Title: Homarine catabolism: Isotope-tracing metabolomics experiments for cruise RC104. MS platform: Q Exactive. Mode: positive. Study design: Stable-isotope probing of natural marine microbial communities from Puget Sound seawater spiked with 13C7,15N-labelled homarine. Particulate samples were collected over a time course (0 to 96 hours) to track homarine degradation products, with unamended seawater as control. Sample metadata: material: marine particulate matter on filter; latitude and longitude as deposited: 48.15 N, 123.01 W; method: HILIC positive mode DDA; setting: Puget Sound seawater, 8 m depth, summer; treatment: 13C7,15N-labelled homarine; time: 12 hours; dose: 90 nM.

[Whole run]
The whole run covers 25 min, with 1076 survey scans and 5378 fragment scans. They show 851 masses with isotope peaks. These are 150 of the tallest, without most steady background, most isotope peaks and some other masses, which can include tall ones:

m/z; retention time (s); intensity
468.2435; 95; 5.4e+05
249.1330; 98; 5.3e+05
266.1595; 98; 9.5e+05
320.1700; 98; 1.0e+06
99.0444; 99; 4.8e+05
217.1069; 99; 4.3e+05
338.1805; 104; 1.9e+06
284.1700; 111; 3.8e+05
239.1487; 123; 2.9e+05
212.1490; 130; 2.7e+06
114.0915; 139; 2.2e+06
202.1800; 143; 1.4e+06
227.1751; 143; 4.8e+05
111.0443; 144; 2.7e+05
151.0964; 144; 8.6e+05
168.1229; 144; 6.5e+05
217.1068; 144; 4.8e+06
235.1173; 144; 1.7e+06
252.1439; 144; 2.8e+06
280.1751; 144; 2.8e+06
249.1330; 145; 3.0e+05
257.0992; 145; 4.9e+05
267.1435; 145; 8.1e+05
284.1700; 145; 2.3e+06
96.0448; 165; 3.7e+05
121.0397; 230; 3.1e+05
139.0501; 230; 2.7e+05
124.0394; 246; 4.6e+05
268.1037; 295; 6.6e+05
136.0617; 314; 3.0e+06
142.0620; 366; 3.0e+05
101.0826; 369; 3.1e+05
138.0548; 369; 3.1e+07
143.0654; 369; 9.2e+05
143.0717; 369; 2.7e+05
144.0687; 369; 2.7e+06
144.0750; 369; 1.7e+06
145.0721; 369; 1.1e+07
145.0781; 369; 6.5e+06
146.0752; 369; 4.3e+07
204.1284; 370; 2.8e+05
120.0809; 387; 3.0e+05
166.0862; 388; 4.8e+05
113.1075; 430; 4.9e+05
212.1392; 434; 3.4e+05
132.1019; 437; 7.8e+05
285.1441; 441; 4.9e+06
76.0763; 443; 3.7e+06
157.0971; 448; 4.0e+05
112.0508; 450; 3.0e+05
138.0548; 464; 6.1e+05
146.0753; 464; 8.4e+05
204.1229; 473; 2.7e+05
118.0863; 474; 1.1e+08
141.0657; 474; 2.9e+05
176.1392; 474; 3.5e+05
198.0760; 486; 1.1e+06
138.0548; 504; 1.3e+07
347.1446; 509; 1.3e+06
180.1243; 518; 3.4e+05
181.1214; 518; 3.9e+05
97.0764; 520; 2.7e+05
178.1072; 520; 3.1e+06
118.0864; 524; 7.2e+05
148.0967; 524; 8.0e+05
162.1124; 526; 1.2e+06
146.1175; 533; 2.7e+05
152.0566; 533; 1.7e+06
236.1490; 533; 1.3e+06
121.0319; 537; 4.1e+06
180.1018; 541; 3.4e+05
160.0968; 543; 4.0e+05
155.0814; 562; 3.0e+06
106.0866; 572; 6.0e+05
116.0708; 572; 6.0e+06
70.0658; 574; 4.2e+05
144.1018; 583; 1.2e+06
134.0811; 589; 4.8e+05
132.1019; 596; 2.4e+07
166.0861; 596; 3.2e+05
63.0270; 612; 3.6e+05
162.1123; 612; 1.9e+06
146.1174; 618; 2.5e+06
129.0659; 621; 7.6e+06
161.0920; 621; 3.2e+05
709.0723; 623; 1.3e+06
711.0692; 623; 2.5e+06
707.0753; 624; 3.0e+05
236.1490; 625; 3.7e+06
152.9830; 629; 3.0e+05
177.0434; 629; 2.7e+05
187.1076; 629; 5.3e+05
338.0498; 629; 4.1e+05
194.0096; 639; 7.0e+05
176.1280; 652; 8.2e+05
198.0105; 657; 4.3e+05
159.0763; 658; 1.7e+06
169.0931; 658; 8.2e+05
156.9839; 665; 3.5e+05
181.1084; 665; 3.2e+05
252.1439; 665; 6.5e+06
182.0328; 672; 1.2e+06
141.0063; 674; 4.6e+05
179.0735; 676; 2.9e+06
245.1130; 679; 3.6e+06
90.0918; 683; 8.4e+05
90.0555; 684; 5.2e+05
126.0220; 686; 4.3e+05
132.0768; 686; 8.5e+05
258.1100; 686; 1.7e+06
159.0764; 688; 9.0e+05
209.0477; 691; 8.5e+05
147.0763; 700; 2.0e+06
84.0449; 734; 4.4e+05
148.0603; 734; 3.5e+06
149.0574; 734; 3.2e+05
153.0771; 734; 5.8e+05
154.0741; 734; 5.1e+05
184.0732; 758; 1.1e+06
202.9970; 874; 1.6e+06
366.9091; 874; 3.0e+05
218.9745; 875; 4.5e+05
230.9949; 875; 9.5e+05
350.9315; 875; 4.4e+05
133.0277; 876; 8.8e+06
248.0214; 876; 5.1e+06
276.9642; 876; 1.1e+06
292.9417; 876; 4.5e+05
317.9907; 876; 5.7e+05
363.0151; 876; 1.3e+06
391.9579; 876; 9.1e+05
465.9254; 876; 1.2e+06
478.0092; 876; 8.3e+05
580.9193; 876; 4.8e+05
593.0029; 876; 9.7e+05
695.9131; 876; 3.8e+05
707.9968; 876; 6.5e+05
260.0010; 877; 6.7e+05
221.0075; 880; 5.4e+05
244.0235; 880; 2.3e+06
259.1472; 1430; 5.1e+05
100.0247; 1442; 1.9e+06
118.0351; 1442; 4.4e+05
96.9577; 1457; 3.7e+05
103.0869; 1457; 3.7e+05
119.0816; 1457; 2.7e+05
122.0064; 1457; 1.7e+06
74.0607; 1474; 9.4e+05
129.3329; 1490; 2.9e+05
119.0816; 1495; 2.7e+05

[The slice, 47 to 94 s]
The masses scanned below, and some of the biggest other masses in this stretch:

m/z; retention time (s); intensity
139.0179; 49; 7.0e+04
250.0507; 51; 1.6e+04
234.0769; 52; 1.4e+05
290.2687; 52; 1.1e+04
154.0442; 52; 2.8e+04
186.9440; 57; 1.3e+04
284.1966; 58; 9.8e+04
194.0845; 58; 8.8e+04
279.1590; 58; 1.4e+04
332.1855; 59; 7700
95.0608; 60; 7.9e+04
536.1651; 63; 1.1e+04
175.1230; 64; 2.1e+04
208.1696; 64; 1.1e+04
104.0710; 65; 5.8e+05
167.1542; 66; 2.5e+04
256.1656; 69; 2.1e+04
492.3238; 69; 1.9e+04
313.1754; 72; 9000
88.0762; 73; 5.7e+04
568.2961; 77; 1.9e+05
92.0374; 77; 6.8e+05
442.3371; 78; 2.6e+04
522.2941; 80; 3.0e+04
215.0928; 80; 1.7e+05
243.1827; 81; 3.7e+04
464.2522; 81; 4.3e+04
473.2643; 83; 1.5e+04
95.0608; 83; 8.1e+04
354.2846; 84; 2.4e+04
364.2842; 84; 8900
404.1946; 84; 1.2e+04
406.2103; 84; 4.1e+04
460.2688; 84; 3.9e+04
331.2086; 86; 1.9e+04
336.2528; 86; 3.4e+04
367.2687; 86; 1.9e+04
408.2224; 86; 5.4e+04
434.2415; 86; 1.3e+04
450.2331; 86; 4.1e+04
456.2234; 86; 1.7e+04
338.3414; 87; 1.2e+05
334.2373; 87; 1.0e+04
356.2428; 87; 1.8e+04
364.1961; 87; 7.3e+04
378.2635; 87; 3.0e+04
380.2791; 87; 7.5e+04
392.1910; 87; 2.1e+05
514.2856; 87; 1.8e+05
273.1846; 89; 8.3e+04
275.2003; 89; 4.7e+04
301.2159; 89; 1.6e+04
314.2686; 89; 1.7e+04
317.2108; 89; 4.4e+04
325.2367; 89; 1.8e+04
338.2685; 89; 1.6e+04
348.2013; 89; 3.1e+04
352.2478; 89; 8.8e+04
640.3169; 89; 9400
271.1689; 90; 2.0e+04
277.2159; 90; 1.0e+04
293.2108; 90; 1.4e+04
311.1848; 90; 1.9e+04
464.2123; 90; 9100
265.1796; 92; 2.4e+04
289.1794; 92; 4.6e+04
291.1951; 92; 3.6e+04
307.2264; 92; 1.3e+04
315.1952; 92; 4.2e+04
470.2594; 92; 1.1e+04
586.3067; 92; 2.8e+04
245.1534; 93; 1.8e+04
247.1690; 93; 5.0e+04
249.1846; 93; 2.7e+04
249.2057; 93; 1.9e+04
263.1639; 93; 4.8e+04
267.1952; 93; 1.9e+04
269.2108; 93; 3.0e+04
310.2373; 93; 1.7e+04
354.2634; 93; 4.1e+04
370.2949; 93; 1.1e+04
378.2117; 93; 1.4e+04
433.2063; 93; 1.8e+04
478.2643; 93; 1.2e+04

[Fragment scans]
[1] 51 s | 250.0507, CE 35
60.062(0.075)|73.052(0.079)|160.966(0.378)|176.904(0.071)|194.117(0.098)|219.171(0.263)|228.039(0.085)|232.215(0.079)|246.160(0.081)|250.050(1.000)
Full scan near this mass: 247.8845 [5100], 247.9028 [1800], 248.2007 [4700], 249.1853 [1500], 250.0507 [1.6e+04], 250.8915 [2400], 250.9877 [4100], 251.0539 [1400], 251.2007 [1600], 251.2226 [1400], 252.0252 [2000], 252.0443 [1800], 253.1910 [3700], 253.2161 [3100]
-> Ion formula C7H17KNO4S+; adduct and structure open. Another ion of the same compound would help confirm this.

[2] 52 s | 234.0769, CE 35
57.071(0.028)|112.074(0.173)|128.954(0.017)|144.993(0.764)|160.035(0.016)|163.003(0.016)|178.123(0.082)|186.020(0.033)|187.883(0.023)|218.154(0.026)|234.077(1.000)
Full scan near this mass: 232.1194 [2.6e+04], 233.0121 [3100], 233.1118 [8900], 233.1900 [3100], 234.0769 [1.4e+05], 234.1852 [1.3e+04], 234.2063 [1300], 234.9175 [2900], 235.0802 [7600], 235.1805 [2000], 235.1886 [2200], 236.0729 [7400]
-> Tentatively C[N+](C)(CCO)CCCS(=O)(=O)[O-] (C7H17NO4S, [M+Na]+). Likely class: Organic sulfonic acids and derivatives.
Candidates for C7H17NO4S [M+Na]+, with the chance of each:
C[N+](C)(CCO)CCCS(=O)(=O)[O-]: 54%
none of these: 46%
Assigned peaks:
234.077 = precursor
144.993 = C3H6NaO3S+
112.074 = C4H11NNaO+

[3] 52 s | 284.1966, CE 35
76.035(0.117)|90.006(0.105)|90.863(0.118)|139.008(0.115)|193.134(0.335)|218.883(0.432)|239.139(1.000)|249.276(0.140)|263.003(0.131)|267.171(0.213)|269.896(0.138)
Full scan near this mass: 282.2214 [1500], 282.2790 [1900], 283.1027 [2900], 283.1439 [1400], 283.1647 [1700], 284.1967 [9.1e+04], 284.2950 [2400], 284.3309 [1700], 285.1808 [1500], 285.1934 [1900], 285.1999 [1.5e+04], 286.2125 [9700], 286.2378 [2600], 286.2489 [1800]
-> Tentative composition C14H26N3O3+.
Assigned peaks:
267.171 = C14H23N2O3+
239.139 = C12H19N2O3+
193.134 = C11H17N2O+

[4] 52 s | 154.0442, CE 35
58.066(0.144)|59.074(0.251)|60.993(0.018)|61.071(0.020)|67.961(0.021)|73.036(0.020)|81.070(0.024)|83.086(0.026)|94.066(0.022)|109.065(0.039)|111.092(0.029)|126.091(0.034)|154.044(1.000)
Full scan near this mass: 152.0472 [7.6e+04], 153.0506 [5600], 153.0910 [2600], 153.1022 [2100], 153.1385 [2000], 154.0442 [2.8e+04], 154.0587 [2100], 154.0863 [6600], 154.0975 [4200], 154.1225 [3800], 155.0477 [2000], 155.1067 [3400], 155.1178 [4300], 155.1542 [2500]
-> Fragments with one fitting formula: 109.065 C7H9O+, 81.070 C6H9+.

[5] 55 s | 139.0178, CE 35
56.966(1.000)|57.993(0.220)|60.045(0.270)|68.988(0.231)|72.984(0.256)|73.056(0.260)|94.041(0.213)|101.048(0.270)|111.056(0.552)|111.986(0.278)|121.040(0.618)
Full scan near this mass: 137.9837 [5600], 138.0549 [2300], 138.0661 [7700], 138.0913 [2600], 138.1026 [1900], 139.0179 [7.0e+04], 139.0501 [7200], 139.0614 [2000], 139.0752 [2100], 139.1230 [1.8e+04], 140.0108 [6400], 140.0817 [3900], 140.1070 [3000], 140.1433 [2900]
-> Probably not a sample metabolite as such: calcium adduct ion, CaC4H7N2O+. This scan alone may not settle the call.

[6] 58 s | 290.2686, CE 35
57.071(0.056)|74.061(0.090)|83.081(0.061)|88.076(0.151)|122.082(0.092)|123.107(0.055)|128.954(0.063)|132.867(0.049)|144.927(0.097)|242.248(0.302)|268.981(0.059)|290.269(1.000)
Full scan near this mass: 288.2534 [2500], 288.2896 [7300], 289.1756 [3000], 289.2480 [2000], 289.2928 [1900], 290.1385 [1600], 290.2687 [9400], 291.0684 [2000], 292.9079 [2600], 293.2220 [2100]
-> Tentative composition C16H36NO3+.
Assigned peaks:
290.269 = precursor
242.248 = C15H32NO+
122.082 = C4H12NO3+
88.076 = C4H10NO+
74.061 = C3H8NO+
57.071 = C4H9+

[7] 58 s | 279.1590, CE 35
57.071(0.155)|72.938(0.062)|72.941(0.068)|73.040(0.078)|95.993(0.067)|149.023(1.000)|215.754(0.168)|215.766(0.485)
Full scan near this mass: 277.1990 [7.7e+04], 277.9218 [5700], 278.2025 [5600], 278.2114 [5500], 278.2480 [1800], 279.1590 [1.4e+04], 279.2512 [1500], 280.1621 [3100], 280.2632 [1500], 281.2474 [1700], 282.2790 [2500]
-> Tentatively Dibutyl phthalate, CCCCOC(=O)c1ccccc1C(=O)OCCCC or a related isomer (C16H22O4, [M+H]+). Likely class: Benzene and substituted derivatives.
Assigned peaks:
149.023 = C8H5O3+
57.071 = C4H9+

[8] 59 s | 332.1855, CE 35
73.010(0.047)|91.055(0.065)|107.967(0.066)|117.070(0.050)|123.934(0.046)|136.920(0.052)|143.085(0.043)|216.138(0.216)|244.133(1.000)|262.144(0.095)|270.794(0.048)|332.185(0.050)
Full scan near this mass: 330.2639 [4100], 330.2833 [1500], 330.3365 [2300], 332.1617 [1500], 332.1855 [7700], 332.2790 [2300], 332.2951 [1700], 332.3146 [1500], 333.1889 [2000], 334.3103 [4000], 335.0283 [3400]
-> Tentative composition C19H26NO4+.
Assigned peaks:
332.185 = precursor
262.144 = C15H20NO3+
244.133 = C15H18NO2+
216.138 = C14H18NO+
143.085 = C11H11+
117.070 = C9H9+
91.055 = C7H7+

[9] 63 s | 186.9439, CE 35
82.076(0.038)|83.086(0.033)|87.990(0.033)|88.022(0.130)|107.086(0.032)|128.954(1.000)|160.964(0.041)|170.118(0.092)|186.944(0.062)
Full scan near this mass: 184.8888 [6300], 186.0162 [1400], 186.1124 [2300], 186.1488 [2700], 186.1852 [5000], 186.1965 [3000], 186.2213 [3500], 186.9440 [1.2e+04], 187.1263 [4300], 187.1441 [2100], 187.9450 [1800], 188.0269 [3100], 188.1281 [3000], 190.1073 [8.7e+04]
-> Likely inorganic or metal-containing ion.

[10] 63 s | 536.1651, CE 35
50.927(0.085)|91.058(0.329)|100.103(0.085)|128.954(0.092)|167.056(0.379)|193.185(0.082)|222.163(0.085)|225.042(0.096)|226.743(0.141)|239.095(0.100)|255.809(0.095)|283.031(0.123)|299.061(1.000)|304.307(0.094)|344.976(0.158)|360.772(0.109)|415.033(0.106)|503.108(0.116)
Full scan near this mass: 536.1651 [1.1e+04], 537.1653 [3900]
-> Likely siloxane background ion.

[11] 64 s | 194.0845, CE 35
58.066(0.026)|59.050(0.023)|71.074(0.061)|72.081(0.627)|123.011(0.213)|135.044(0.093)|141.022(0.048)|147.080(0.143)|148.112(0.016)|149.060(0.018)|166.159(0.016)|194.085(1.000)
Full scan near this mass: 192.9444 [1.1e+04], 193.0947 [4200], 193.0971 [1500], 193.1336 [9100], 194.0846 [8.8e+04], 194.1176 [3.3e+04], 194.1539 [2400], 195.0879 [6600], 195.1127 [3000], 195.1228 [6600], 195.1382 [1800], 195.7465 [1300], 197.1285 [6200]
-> Tentative composition C7H16NO3S+.
Assigned peaks:
194.085 = precursor
123.011 = C3H7O3S+
72.081 = C4H10N+
58.066 = C3H8N+

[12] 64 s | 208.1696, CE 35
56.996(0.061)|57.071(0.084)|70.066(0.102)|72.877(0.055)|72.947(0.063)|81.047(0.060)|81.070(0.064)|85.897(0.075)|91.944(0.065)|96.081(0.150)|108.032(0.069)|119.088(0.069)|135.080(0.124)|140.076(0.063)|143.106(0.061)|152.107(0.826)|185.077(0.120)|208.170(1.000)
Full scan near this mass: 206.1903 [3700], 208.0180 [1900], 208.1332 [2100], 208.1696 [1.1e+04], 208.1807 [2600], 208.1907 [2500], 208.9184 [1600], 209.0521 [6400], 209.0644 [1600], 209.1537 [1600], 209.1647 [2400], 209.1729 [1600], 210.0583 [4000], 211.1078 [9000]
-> Ion formula C13H22NO+; adduct and structure open. This scan alone may not settle the call.
Assigned peaks:
208.170 = precursor
152.107 = C9H14NO+
135.080 = C9H11O+
96.081 = C6H10N+
81.070 = C6H9+
70.066 = C4H8N+
57.071 = C4H9+

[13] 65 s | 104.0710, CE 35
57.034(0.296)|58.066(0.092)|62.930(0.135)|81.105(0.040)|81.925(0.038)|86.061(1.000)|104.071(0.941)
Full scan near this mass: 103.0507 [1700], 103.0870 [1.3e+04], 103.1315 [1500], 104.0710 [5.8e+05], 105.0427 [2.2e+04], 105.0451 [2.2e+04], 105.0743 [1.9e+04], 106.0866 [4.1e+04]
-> Likely 3-aminoisobutanoic acid, CC(CN)C(=O)O (C4H9NO2, [M+H]+).
Candidates for C4H9NO2 [M+H]+, with the chance of each:
3-aminoisobutanoic acid, CC(CN)C(=O)O: 79%
none of these: 21%
Assigned peaks:
104.071 = precursor
86.061 = C4H8NO+
58.066 = C3H8N+
57.034 = C3H5O+

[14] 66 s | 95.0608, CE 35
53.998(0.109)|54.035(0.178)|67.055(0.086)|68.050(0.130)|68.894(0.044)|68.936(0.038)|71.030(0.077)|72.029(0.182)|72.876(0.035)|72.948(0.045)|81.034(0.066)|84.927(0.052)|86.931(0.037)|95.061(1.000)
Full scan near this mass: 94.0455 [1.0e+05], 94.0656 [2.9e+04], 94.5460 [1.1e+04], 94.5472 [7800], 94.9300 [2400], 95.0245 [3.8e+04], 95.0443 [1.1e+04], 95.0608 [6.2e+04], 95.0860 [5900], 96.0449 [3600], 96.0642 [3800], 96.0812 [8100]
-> Losses from the precursor: HCN to 68.050. The spectrum may be mixed.

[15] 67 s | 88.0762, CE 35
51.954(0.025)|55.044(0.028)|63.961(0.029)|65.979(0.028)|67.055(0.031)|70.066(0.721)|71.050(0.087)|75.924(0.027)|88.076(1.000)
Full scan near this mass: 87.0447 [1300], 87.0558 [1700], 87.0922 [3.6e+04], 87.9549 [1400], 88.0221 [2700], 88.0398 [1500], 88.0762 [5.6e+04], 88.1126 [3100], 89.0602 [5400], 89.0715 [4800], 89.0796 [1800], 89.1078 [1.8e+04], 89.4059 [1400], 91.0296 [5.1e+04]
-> C4H10NO+; most likely C4H9NO as [M+H]+. No structure assigned.
Candidates for C4H9NO [M+H]+, with the chance of each:
3-aminobut-3-en-2-ol, C=C(N)C(C)O: 6%
1-aminobut-3-en-1-ol, C=CCC(N)O: 4%
2-methylazetidin-2-ol, CC1(O)CCN1: 4%
none of these: 86%
Assigned peaks:
88.076 = precursor
71.050 = C4H7O+
70.066 = C4H8N+

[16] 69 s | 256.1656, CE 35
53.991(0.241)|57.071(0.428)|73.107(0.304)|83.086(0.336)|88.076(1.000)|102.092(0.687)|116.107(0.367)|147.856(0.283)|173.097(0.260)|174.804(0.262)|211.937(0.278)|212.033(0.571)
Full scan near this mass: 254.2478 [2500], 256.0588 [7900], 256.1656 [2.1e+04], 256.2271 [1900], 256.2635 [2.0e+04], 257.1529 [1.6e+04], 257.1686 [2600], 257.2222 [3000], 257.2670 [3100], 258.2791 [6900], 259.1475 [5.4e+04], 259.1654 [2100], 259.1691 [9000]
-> Tentative composition C12H22N3O3+. The spectrum may be mixed.
Assigned peaks:
116.107 = C6H14NO+
102.092 = C5H12NO+
88.076 = C4H10NO+
83.086 = C6H11+
57.071 = C4H9+

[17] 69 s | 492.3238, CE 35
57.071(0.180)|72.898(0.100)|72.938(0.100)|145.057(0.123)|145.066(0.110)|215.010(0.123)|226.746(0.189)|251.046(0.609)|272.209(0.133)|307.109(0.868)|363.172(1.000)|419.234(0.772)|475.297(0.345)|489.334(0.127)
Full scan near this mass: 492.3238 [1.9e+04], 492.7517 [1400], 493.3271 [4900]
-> Tentatively bis(2,4-ditert-butylphenyl) hydrogen phosphate, CC(C)(C)c1ccc(OP(=O)(O)Oc2ccc(C(C)(C)C)cc2C(C)(C)C)c(C(C)(C)C)c1 or a related isomer (C28H43O4P, [M+NH4]+). Likely class: Organic phosphoric acids and derivatives.
Candidates for C28H43O4P [M+NH4]+, with the chance of each:
bis(2,4-ditert-butylphenyl) hydrogen phosphate, CC(C)(C)c1ccc(OP(=O)(O)Oc2ccc(C(C)(C)C)cc2C(C)(C)C)c(C(C)(C)C)c1: 37%
bis(2,6-ditert-butylphenyl) hydrogen phosphate, CC(C)(C)c1cccc(C(C)(C)C)c1OP(=O)(O)Oc1c(C(C)(C)C)cccc1C(C)(C)C: 4%
bis(3,5-ditert-butylphenyl) hydrogen phosphate, CC(C)(C)c1cc(OP(=O)(O)Oc2cc(C(C)(C)C)cc(C(C)(C)C)c2)cc(C(C)(C)C)c1: 3%
none of these: 56%
Assigned peaks:
363.172 = C20H28O4P+
307.109 = C16H20O4P+
251.046 = C12H12O4P+
145.066 = C10H9O+
57.071 = C4H9+

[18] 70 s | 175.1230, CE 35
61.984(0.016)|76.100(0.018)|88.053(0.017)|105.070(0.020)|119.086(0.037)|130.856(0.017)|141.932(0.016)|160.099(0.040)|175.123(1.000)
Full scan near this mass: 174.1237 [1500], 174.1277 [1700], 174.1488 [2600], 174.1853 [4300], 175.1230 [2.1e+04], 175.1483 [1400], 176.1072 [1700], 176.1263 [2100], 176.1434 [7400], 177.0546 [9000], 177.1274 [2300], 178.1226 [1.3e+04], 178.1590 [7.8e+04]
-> Tentative composition C11H15N2+.
Candidates for C11H14N2 [M+H]+, with the chance of each:
1,4,5,6-tetramethylbenzimidazole, Cc1cc2c(ncn2C)c(C)c1C: 18%
none of these: 82%
Assigned peaks:
175.123 = precursor
160.099 = C10H12N2+•
119.086 = C9H11+
105.070 = C8H9+

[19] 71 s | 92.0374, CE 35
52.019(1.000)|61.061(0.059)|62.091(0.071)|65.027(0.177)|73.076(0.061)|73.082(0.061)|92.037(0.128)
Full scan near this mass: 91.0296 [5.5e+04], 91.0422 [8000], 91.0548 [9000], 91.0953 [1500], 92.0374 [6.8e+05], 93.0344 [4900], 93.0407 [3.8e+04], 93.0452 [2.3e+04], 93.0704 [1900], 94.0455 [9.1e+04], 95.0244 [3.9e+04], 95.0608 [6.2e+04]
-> Losses from the precursor: HCN to 65.027.

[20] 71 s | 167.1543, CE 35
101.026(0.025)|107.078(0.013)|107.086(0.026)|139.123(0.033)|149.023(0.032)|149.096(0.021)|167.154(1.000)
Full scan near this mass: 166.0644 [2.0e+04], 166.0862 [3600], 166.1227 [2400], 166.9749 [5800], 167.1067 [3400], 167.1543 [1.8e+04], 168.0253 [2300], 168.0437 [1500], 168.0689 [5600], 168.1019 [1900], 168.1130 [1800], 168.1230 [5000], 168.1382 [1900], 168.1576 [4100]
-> Tentative composition C10H19N2+.

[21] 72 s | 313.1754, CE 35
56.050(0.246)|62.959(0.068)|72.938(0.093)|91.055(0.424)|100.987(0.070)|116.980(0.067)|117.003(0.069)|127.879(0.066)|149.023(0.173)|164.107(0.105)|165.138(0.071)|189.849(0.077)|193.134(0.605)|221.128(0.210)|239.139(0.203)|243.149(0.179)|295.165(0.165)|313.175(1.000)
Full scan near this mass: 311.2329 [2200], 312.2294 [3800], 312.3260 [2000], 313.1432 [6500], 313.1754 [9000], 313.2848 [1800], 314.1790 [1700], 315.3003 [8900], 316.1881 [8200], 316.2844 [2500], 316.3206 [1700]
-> Tentative composition C15H25N2O5+.
Assigned peaks:
313.175 = precursor
295.165 = C15H23N2O4+
221.128 = C12H17N2O2+
193.134 = C11H17N2O+
165.138 = C10H17N2+
164.107 = C10H14NO+
149.023 = C8H5O3+
100.987 = C3HO4+
91.055 = C7H7+
56.050 = C3H6N+

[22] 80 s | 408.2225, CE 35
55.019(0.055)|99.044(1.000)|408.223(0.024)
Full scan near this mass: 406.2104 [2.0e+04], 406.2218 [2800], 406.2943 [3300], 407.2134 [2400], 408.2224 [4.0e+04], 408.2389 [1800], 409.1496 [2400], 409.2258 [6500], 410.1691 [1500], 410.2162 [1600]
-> Tentatively C=CC(=O)OCCOCCOCCOCCOCCOCCOC(=O)C=C (C18H30O9, [M+NH4]+). Likely class: Carboxylic acids and derivatives.
Candidates for C18H30O9 [M+NH4]+, with the chance of each:
C=CC(=O)OCCOCCOCCOCCOCCOCCOC(=O)C=C: 63%
C=CC(=O)OC(C)OCCOCCOCCOCCOC(C)OC(=O)C=C: 5%
none of these: 32%
Assigned peaks:
408.223 = precursor
99.044 = C5H7O2+
55.019 = C3H3O+

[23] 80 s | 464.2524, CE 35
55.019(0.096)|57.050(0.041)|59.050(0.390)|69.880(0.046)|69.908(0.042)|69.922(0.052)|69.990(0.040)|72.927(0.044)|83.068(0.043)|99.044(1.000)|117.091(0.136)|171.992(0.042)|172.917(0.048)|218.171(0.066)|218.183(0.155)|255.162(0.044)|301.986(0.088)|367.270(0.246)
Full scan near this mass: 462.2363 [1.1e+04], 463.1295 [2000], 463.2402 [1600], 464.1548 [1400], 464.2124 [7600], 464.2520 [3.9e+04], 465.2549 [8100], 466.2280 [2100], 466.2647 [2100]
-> Fragments with one fitting formula: 117.091 C6H13O2+, 99.044 C5H7O2+.

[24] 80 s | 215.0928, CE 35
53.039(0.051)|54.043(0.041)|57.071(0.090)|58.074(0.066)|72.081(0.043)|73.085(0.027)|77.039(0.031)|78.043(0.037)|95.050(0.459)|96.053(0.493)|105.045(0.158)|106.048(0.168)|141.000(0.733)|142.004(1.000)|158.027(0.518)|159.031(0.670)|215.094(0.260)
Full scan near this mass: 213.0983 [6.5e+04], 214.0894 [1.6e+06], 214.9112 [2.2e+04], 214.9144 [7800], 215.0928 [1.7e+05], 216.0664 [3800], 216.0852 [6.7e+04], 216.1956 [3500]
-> Losses from the precursor: C4H8 to 159.031. Fragments with one fitting formula: 105.045 C6H5N2+, 95.050 C6H7O+.

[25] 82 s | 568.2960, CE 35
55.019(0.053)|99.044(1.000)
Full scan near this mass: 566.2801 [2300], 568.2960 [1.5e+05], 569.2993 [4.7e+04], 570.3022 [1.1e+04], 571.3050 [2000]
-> C25H46NO13+; most likely C25H42O13 as [M+NH4]+. No structure assigned.
Assigned peaks:
99.044 = C5H7O2+
55.019 = C3H3O+

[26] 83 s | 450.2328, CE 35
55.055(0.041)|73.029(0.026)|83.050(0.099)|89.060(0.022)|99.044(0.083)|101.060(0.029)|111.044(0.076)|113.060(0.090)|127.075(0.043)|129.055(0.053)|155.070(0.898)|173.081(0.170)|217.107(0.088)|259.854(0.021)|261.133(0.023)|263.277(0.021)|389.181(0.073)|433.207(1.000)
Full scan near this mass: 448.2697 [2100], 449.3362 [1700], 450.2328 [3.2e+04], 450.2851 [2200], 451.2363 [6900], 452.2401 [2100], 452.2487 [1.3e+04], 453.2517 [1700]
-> Ion formula C20H36NO10+; adduct and structure open. Likely class: Carboxylic acids and derivatives.
Assigned peaks:
389.181 = C18H29O9+
217.107 = C10H17O5+
173.081 = C8H13O4+
155.070 = C8H11O3+
129.055 = C6H9O3+
127.075 = C7H11O2+
113.060 = C6H9O2+
111.044 = C6H7O2+
99.044 = C5H7O2+
83.050 = C5H7O+
55.055 = C4H7+

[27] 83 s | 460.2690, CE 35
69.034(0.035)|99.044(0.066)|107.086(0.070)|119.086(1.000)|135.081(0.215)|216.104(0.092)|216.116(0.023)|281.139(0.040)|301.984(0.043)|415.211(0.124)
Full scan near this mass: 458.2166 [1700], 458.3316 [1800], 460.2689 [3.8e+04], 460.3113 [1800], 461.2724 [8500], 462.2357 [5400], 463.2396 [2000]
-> Tentative composition C26H38NO6+. This scan alone may not settle the call.
Assigned peaks:
135.081 = C9H11O+
119.086 = C9H11+
107.086 = C8H11+
99.044 = C5H7O2+

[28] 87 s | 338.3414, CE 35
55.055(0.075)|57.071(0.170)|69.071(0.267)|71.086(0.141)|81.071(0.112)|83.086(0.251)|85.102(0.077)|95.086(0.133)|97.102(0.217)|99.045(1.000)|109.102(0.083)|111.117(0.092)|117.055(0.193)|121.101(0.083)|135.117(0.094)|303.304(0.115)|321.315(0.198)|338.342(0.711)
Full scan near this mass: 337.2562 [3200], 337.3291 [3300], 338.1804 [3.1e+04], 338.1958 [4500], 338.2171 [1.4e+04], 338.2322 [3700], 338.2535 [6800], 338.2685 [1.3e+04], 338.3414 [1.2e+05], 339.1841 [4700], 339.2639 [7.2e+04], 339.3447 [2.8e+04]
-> Ion formula C22H44NO+; adduct and structure open.
Assigned peaks:
338.342 = precursor
321.315 = C22H41O+
303.304 = C22H39+
135.117 = C10H15+
121.101 = C9H13+
111.117 = C8H15+
109.102 = C8H13+
97.102 = C7H13+
95.086 = C7H11+
85.102 = C6H13+
83.086 = C6H11+
81.071 = C6H9+
71.086 = C5H11+
69.071 = C5H9+
57.071 = C4H9+
55.055 = C4H7+

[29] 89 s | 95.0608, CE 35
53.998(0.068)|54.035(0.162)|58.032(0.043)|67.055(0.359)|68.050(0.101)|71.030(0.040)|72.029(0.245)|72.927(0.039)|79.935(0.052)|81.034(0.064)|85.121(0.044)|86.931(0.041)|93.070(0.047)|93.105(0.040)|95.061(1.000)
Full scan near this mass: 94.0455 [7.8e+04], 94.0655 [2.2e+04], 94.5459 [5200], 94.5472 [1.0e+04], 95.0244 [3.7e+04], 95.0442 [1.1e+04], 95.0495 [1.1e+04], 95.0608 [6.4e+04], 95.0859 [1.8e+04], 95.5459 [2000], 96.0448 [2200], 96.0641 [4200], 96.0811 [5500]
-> Fragments with one fitting formula: 68.050 C4H6N+. The spectrum may be mixed.

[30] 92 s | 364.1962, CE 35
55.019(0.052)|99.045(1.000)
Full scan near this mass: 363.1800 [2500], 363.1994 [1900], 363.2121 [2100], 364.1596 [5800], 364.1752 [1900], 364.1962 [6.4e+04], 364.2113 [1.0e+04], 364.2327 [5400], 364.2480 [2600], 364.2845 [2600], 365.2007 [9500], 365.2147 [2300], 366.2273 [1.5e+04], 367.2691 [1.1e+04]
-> Likely C=CC(=O)OCCOCCOCCOCCOCCOC(=O)C=C (C16H26O8, [M+NH4]+). Likely class: Carboxylic acids and derivatives.
Candidates for C16H26O8 [M+NH4]+, with the chance of each:
C=CC(=O)OCCOCCOCCOCCOCCOC(=O)C=C: 77%
none of these: 23%
Assigned peaks:
99.045 = C5H7O2+
55.019 = C3H3O+

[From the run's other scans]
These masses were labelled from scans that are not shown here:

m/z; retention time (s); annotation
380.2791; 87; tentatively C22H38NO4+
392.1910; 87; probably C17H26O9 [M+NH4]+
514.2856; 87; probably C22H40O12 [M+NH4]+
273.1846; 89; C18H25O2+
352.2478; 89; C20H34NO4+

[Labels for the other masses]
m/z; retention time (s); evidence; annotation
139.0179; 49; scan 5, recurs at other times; probably a calcium adduct ion (perhaps background, or a peak's tail)
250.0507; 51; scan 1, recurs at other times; probably C7H17KNO4S+ (perhaps background, or a peak's tail)
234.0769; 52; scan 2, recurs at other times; tentatively C[N+](C)(CCO)CCCS(=O)(=O)[O-], C7H17NO4S [M+Na]+, usually a lab contaminant (perhaps background, or a peak's tail)
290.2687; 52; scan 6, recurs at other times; tentatively C16H36NO3+ (perhaps background, or a peak's tail)
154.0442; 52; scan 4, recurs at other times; unassigned (perhaps background, or a peak's tail)
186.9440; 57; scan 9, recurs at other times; probably an inorganic or metal-containing ion (perhaps background, or a peak's tail)
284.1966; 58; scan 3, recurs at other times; tentatively C14H26N3O3+ (perhaps background, or a peak's tail)
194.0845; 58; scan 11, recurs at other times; tentatively C7H16NO3S+ (perhaps background, or a peak's tail)
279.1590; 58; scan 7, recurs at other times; tentatively Dibutyl phthalate or an isomer, C16H22O4 [M+H]+, usually a lab contaminant (perhaps background, or a peak's tail)
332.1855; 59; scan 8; tentatively C19H26NO4+
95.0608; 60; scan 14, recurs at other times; unassigned (perhaps background, or a peak's tail)
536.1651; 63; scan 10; probably a siloxane background ion
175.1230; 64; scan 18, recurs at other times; tentatively C11H15N2+ (perhaps background, or a peak's tail)
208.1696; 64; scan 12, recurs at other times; probably C13H22NO+ (perhaps background, or a peak's tail)
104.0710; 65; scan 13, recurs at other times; likely 3-aminoisobutanoic acid, C4H9NO2 [M+H]+ (perhaps background, or a peak's tail)
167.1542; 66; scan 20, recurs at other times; tentatively C10H19N2+ (perhaps background, or a peak's tail)
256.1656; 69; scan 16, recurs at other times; tentatively C12H22N3O3+ (the spectrum may be mixed) (perhaps background, or a peak's tail)
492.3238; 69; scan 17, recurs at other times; tentatively bis(2,4-ditert-butylphenyl) hydrogen phosphate or an isomer, C28H43O4P [M+NH4]+, usually a lab contaminant (perhaps background, or a peak's tail)
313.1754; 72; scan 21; tentatively C15H25N2O5+
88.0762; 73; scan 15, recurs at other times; probably C4H9NO [M+H]+ (perhaps background, or a peak's tail)
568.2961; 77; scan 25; probably C25H42O13 [M+NH4]+
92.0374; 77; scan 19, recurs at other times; unassigned (perhaps background, or a peak's tail)
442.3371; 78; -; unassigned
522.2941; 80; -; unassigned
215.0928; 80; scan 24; unassigned
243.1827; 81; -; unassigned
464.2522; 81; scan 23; unassigned
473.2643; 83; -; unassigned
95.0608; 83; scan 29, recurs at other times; unassigned (perhaps background, or a peak's tail)
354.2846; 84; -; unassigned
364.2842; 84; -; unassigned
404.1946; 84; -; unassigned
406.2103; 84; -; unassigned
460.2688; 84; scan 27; tentatively C26H38NO6+
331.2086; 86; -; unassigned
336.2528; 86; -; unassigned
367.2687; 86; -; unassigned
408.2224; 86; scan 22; tentatively C=CC(=O)OCCOCCOCCOCCOCCOCCOC(=O)C=C, C18H30O9 [M+NH4]+, usually a lab contaminant
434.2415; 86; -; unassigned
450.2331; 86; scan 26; C20H36NO10+
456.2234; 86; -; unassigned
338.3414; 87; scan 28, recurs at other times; C22H44NO+ (perhaps background, or a peak's tail)
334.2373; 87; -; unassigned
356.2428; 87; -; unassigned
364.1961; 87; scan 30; likely C=CC(=O)OCCOCCOCCOCCOCCOC(=O)C=C, C16H26O8 [M+NH4]+, usually a lab contaminant
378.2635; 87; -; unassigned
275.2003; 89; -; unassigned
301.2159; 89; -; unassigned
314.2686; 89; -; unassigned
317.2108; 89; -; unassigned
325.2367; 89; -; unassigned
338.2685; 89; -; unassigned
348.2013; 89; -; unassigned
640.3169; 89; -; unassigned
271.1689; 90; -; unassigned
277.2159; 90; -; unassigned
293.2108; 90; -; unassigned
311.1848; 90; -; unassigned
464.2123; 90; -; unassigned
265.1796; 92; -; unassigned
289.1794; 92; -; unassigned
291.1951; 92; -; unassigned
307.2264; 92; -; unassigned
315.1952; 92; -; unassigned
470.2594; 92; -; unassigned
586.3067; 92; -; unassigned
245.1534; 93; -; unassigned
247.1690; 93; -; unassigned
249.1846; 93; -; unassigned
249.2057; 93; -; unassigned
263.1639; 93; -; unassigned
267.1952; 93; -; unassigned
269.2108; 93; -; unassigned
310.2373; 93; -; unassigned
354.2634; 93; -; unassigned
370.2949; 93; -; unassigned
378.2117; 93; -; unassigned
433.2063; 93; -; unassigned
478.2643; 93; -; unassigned